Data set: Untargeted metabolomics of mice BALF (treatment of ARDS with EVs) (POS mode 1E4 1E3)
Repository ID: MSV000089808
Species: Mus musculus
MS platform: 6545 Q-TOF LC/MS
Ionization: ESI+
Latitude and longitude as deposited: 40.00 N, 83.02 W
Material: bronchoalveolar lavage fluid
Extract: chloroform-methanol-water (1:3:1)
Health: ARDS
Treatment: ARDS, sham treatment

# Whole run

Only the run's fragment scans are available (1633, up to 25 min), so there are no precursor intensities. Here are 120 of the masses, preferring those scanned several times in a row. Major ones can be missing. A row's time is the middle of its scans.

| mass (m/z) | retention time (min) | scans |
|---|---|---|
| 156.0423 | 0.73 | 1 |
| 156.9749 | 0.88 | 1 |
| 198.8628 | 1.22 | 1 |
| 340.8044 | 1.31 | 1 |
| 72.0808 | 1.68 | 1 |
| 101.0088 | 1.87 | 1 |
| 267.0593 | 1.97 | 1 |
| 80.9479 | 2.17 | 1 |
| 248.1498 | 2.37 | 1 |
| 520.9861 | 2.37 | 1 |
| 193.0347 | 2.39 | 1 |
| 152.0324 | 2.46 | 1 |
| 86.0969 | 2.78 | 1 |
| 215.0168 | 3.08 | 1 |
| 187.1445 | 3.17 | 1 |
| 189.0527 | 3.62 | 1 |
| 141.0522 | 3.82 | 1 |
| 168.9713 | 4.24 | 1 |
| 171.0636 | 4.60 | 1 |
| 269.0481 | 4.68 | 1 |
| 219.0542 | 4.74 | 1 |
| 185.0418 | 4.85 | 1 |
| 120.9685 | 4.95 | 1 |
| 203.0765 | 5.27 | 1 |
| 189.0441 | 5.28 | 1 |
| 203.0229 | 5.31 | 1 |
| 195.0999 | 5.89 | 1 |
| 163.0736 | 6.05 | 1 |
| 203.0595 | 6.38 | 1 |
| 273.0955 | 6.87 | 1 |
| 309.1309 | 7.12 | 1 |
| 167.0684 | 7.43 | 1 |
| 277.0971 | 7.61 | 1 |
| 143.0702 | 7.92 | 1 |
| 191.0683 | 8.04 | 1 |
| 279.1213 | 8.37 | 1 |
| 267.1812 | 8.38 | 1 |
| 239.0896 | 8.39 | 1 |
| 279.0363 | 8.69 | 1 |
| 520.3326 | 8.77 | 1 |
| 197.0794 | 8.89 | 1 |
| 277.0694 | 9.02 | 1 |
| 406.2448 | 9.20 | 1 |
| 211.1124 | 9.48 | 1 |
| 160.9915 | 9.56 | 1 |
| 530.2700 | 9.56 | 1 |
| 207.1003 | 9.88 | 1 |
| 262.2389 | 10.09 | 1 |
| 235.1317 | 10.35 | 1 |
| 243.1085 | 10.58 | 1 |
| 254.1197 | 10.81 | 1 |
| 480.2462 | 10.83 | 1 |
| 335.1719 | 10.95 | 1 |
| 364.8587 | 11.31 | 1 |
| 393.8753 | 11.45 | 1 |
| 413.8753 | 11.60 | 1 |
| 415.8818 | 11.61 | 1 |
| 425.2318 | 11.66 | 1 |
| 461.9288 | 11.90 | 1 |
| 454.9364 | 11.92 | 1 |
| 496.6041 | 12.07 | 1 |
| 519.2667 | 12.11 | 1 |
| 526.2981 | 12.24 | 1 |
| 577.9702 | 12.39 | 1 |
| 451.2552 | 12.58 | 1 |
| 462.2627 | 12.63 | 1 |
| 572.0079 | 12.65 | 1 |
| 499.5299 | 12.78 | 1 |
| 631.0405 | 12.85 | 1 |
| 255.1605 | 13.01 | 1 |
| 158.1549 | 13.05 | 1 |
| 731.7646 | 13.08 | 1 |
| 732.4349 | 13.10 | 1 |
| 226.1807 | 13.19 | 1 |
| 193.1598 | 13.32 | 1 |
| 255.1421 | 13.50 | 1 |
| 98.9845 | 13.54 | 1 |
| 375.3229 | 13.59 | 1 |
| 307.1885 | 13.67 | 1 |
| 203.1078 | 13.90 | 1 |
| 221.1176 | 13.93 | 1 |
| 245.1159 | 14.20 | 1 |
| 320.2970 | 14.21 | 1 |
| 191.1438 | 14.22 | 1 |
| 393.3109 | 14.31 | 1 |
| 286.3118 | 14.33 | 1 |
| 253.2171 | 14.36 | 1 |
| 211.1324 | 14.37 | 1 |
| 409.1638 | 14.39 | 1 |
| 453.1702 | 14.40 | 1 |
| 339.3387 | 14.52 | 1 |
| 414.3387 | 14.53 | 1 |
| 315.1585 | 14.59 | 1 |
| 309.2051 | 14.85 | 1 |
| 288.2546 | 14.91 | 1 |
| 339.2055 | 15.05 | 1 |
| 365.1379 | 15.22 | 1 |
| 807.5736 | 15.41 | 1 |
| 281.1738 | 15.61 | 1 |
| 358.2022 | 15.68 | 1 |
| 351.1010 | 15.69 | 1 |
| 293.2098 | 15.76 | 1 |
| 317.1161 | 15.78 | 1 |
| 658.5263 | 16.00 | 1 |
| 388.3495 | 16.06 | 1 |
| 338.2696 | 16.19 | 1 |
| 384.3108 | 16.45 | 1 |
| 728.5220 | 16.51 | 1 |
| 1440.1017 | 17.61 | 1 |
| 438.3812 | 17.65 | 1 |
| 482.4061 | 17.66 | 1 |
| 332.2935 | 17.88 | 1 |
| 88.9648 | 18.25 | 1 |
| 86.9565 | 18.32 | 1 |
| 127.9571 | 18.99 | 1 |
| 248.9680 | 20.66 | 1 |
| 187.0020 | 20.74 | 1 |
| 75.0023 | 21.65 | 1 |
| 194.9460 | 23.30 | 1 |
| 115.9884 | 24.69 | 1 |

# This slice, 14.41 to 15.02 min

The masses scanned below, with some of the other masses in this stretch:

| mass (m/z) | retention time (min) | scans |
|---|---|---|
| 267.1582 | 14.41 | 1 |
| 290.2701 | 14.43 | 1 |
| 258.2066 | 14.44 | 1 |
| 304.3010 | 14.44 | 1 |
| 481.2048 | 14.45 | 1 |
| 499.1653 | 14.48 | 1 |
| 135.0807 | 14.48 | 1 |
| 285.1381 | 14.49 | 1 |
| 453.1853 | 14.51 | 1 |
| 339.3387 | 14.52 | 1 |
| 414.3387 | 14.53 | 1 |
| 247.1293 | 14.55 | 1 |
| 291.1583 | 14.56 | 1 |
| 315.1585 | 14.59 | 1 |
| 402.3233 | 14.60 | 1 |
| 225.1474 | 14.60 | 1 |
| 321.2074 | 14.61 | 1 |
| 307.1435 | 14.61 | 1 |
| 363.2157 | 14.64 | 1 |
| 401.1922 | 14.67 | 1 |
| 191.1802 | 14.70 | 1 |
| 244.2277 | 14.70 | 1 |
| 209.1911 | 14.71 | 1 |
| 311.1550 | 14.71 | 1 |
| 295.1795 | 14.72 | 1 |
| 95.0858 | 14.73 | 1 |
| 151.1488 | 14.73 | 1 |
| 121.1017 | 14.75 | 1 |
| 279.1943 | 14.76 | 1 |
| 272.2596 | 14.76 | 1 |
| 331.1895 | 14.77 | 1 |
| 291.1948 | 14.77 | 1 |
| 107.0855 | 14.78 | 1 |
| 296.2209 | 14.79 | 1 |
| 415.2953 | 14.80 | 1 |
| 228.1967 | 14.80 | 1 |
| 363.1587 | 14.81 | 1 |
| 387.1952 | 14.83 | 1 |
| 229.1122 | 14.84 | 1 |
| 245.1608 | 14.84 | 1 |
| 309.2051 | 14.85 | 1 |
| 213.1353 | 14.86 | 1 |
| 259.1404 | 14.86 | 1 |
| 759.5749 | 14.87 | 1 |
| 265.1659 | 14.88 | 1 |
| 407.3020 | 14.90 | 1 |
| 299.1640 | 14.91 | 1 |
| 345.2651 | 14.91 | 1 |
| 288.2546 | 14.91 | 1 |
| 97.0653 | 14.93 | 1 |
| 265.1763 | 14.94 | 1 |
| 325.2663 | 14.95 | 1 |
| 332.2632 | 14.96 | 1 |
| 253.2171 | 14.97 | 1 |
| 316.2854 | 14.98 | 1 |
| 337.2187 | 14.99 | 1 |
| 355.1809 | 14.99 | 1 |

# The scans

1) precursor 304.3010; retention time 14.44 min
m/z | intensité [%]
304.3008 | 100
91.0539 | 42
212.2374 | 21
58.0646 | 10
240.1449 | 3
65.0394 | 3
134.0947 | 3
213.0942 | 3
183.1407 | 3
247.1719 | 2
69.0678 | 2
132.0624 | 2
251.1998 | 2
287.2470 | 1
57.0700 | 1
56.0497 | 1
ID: [M]+ of C21H38N: Benzododecinium, CCCCCCCCCCCC[N+](C)(C)Cc1ccccc1, or an isomer much like it. Class: Benzene and substituted derivatives.
Fragment ions: 58.0646: C3H8N+; 65.0394: C5H5+; 91.0539: C7H7+; 212.2374: C14H30N+ (loss of C7H8); 304.3008: C21H38N+ (precursor)

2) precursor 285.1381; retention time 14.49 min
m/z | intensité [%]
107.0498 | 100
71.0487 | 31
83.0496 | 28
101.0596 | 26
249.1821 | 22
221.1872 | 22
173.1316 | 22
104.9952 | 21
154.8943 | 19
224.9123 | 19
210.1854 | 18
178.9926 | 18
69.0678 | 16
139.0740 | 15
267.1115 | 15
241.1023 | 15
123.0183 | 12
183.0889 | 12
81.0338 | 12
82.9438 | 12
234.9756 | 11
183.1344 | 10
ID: Unknown.

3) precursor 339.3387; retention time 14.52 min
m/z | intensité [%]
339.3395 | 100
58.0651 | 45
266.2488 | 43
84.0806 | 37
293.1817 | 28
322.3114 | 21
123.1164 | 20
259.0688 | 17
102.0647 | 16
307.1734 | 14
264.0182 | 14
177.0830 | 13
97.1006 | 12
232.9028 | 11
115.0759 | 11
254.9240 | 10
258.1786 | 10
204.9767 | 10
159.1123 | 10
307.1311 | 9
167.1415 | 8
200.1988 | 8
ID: Ion formula probably C21H43N2O+.

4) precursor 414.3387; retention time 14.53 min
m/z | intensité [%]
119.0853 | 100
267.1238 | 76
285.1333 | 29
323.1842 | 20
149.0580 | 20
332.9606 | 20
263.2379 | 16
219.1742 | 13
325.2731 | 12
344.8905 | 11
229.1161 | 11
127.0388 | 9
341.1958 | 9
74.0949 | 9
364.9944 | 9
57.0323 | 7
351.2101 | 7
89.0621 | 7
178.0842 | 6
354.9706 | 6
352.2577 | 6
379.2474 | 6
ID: Ion formula probably C27H44NO2+. Some main peaks are unassigned, so the spectrum may be mixed.

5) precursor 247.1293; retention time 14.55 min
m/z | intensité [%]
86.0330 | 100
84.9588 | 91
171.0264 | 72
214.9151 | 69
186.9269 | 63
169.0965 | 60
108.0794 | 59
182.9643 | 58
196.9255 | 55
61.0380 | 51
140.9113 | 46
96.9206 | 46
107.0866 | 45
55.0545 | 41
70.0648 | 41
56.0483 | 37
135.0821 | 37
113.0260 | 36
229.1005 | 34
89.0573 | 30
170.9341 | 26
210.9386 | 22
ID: No annotation.

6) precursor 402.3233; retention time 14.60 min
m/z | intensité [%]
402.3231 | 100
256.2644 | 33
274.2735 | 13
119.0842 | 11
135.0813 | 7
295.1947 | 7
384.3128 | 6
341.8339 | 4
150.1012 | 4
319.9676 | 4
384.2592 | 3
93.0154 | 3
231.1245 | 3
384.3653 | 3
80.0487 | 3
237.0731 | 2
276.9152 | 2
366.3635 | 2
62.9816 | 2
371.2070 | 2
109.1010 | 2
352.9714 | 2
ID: Mass differences fit H2O to 384.3128, C6H10O4 to 256.2644.

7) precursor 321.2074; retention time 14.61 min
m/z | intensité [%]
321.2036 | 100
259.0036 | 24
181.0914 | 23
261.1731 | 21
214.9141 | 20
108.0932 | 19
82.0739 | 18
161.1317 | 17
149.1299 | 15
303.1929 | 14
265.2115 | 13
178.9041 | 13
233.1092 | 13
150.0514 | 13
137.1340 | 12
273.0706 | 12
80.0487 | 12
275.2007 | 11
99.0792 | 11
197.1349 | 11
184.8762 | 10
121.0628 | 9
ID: Ion formula probably C19H29O4+.

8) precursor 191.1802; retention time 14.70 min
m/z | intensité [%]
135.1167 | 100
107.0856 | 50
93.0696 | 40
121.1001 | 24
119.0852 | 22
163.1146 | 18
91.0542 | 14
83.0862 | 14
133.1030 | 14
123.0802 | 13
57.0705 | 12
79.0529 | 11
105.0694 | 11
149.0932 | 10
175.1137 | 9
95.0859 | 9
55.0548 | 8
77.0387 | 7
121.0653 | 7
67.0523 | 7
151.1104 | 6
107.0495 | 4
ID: Ion formula C14H23+; adduct and structure open.
Fragment ions: 55.0548: C4H7+; 57.0705: C4H9+; 77.0387: C6H5+; 83.0862: C6H11+; 91.0542: C7H7+; 93.0696: C7H9+ (loss of C7H14); 95.0859: C7H11+ (loss of C7H12); 105.0694: C8H9+ (loss of C6H14); 107.0856: C8H11+ (loss of C6H12); 119.0852: C9H11+ (loss of C5H12); 121.1001: C9H13+ (loss of C5H10); 135.1167: C10H15+ (loss of C4H8)

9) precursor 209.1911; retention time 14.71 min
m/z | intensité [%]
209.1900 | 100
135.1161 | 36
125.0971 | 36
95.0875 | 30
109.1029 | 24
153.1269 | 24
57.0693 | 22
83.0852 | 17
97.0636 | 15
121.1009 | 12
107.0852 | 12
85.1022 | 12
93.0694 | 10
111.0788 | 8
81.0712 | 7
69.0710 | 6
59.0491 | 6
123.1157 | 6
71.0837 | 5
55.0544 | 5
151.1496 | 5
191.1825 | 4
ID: Ion formula C14H25O+; adduct and structure open.
Fragment ions: 55.0544: C4H7+; 57.0693: C4H9+; 59.0491: C3H7O+; 83.0852: C6H11+; 85.1022: C6H13+; 93.0694: C7H9+; 107.0852: C8H11+; 121.1009: C9H13+ (loss of C5H12O); 123.1157: C9H15+ (loss of C5H10O); 125.0971: C8H13O+ (loss of C6H12); 135.1161: C10H15+ (loss of C4H10O); 153.1269: C10H17O+ (loss of C4H8); 209.1900: C14H25O+ (precursor)

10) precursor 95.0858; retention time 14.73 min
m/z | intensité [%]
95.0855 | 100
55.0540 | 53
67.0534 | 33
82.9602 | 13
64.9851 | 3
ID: Ion formula C7H11+; adduct and structure open.
Fragment ions: 55.0540: C4H7+ (loss of C3H4); 67.0534: C5H7+ (loss of C2H4); 95.0855: C7H11+ (precursor)

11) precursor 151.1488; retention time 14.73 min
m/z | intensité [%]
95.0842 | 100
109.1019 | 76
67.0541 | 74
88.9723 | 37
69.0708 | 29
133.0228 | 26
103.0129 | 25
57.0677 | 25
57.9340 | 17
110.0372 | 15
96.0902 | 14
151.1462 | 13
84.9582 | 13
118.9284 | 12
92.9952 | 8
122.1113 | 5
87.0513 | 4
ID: Ion formula C11H19+; adduct and structure open.

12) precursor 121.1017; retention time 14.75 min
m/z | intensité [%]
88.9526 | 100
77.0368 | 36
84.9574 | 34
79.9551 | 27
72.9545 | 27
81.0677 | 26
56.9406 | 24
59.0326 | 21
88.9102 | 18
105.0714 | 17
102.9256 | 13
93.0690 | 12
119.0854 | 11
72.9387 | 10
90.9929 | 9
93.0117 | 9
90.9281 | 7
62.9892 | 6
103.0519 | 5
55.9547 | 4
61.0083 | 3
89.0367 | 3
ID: Ion formula probably C9H13+. Some main peaks are unassigned, so the spectrum may be mixed.

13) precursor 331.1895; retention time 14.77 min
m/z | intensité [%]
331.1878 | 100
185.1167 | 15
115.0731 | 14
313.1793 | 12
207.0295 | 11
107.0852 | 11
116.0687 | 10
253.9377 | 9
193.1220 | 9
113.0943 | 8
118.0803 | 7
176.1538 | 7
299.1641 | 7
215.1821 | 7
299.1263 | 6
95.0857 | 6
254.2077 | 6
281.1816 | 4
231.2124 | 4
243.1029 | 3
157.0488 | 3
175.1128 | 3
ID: Ion formula probably C20H27O4+. A better scan would help confirm this.

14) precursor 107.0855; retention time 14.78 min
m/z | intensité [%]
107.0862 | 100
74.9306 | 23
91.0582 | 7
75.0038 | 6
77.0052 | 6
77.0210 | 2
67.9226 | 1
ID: Ion formula probably C8H11+.

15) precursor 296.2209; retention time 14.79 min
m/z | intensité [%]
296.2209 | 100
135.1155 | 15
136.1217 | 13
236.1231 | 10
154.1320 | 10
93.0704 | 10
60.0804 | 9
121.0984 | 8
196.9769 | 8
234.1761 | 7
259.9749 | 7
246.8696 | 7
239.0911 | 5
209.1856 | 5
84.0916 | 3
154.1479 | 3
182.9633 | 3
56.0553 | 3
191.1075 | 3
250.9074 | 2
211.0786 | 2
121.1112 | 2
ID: No annotation.

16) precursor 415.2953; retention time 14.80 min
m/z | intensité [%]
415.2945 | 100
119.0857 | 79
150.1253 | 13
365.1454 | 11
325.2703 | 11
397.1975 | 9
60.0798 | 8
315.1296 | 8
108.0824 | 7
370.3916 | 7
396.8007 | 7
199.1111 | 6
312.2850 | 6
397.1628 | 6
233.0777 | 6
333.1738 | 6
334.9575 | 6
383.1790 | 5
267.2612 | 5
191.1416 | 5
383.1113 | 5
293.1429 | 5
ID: Unassigned.

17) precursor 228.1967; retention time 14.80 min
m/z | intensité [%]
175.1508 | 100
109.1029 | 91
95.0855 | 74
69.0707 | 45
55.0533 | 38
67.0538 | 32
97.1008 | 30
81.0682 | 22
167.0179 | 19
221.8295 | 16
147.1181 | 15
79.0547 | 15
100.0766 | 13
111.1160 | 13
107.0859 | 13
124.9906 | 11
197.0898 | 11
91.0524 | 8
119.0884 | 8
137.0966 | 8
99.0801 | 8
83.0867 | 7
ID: Ion formula C13H26NO2+; adduct and structure open. A better scan would help confirm this.

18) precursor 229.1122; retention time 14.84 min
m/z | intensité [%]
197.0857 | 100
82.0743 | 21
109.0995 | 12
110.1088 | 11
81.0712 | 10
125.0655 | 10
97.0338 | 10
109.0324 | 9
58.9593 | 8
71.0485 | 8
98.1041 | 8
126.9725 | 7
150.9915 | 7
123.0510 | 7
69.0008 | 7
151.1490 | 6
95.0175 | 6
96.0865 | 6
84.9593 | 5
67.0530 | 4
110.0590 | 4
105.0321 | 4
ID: Mass differences fit CH4O to 197.0857.

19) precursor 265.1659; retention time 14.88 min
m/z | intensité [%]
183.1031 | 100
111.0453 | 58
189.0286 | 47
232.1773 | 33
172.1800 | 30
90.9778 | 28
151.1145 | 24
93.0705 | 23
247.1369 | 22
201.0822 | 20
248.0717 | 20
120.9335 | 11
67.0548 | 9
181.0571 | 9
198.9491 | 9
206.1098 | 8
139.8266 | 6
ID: Ion formula probably C12H25O6+. A better scan would help confirm this.

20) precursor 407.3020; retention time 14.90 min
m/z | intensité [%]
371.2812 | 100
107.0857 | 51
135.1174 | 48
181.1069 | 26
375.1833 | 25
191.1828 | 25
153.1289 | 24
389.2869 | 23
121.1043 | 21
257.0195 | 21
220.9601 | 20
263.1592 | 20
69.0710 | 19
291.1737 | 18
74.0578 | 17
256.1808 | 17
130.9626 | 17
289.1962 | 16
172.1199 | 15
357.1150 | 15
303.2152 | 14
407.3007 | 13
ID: Mass differences fit 2 H2O to 371.2812.

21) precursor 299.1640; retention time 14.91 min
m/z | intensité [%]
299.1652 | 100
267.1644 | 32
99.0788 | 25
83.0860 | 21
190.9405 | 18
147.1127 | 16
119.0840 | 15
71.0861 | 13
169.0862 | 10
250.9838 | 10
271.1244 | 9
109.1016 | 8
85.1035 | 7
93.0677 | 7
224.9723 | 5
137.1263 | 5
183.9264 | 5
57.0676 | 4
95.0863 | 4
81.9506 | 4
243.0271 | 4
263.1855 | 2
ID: Unknown.

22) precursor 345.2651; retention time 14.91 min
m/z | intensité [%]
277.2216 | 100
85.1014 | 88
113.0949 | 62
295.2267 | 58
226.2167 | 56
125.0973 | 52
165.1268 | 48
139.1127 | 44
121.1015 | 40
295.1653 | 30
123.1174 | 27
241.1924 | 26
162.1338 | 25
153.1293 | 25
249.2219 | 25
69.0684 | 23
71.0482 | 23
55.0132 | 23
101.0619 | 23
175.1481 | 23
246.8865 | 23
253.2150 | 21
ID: Ion formula probably C19H37O5+.

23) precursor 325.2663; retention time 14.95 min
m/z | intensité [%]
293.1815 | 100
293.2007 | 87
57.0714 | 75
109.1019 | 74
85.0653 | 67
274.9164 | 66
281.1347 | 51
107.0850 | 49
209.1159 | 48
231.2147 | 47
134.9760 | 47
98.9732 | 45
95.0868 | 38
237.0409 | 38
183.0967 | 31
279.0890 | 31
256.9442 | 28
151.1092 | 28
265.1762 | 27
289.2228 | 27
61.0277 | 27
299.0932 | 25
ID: Unknown.

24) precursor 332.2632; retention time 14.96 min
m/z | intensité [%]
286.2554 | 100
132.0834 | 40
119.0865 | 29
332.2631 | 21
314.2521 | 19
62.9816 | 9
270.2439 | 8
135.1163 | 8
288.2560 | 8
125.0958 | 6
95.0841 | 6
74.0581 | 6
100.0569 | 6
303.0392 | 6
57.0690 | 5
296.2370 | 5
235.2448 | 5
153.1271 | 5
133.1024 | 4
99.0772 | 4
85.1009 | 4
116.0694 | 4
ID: Likely CCCCCCCCCCCCCNC(CCSC)C(=O)O or a close isomer (C18H37NO2S, [M+H]+). Class: Carboxylic acids and derivatives.
Possible structures for C18H37NO2S [M+H]+ (probability): CCCCCCCCCCCCCNC(CCSC)C(=O)O, p=21%; CCCCCCCCCCCCNC(CCSCC)C(=O)O (in silico), p=3%; other, p=76%
Fragment ions: 57.0690: C4H9+; 119.0865: C9H11+; 125.0958: C8H13O+; 132.0834: C6H14NS+; 135.1163: C10H15+; 153.1271: C10H17O+; 270.2439: C16H32NO2+ (loss of C2H6S); 286.2554: C17H36NS+ (loss of CH2O2); 314.2521: C18H36NOS+ (loss of H2O); 332.2631: C18H38NO2S+ (precursor)

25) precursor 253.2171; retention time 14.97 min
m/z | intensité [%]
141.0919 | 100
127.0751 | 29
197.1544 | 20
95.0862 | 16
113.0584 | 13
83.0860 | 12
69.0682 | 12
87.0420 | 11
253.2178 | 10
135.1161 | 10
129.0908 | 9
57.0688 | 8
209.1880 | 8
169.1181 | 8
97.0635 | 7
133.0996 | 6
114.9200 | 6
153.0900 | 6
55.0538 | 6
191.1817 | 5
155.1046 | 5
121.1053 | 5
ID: Ion formula C16H29O2+; adduct and structure open.
Fragment ions: 55.0538: C4H7+; 57.0688: C4H9+; 83.0860: C6H11+; 95.0862: C7H11+; 127.0751: C7H11O2+; 129.0908: C7H13O2+; 135.1161: C10H15+; 141.0919: C8H13O2+; 153.0900: C9H13O2+; 197.1544: C12H21O2+ (loss of C4H8); 253.2178: C16H29O2+ (precursor)

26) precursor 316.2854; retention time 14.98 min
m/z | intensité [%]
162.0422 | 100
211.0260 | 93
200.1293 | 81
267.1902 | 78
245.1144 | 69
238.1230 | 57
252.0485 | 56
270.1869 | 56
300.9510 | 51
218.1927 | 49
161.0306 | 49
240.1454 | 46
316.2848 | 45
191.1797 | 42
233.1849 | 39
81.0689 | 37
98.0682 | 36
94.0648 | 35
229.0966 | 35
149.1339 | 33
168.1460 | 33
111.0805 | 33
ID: Ion formula probably C18H38NO3+. Some main peaks are unassigned, so the spectrum may be mixed.

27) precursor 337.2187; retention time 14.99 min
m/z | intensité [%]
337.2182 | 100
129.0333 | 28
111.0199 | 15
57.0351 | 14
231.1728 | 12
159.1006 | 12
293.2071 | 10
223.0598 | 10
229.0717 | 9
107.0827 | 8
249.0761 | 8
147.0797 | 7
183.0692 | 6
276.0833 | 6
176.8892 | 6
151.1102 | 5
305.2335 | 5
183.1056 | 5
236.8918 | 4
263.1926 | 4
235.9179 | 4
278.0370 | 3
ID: Ion formula C18H34NaO2S+; adduct and structure open. This ion alone may not settle the call.

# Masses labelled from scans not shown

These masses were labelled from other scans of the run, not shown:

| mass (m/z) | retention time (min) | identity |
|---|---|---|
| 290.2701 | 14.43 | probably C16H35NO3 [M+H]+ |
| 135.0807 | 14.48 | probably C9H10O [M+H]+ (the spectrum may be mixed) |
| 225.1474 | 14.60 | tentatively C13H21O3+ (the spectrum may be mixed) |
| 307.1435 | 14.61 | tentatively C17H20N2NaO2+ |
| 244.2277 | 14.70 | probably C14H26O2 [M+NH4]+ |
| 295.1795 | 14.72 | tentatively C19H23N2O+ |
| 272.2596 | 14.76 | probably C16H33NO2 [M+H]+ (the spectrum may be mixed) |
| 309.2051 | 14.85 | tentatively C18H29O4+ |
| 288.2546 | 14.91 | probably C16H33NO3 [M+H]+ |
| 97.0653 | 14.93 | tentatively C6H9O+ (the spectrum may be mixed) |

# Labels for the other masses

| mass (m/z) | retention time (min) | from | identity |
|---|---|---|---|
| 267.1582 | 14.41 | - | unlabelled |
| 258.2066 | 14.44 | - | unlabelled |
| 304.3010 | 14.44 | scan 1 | Benzododecinium or an isomer, C21H38N [M]+, usually a lab contaminant |
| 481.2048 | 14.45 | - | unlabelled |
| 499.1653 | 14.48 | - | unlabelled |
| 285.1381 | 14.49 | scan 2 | unlabelled |
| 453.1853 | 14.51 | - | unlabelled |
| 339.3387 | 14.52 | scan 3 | tentatively C21H43N2O+ |
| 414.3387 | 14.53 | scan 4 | tentatively C27H44NO2+ (the spectrum may be mixed) |
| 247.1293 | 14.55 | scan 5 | unlabelled |
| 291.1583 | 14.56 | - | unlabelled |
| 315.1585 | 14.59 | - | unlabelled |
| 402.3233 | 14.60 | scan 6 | unlabelled |
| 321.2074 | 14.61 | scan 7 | tentatively C19H29O4+ |
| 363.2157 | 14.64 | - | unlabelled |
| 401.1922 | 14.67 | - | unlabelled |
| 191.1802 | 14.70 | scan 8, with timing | probably [M+H-2H2O]+ of the molecule that gives 244.2277 (C14H26O2) |
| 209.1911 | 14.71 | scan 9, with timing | probably [M+H-H2O]+ of the molecule that gives 244.2277 (C14H26O2) |
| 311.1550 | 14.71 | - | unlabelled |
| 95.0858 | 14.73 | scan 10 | C7H11+ |
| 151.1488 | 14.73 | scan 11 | probably C11H19+ |
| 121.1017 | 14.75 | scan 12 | tentatively C9H13+ (the spectrum may be mixed) |
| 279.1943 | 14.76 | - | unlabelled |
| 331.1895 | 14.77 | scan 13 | tentatively C20H27O4+ |
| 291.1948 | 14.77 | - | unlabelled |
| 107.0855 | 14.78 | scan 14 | tentatively C8H11+ |
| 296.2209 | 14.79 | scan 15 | unlabelled |
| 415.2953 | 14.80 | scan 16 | unlabelled |
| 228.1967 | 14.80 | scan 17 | probably C13H26NO2+ |
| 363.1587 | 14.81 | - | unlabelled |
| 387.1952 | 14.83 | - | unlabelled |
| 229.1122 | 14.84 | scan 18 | unlabelled |
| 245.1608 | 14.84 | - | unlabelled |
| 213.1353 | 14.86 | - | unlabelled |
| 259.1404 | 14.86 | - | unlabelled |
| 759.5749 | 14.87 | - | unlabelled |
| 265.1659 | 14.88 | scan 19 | tentatively C12H25O6+ |
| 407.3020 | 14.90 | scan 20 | unlabelled |
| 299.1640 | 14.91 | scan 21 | unlabelled |
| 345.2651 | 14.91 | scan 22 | tentatively C19H37O5+ |
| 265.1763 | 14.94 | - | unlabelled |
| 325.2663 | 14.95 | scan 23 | unlabelled |
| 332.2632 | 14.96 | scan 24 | likely CCCCCCCCCCCCCNC(CCSC)C(=O)O or an isomer, C18H37NO2S [M+H]+ |
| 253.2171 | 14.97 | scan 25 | C16H29O2+ |
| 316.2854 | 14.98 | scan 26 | tentatively C18H38NO3+ (the spectrum may be mixed) |
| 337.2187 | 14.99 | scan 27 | probably C18H34NaO2S+ |
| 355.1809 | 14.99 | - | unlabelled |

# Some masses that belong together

- At 14.70 min, 3 masses probably come from one molecule, C14H26O2: 244.2277 [M+NH4]+, 209.1911 [M+H-H2O]+ and 191.1802 [M+H-2H2O]+.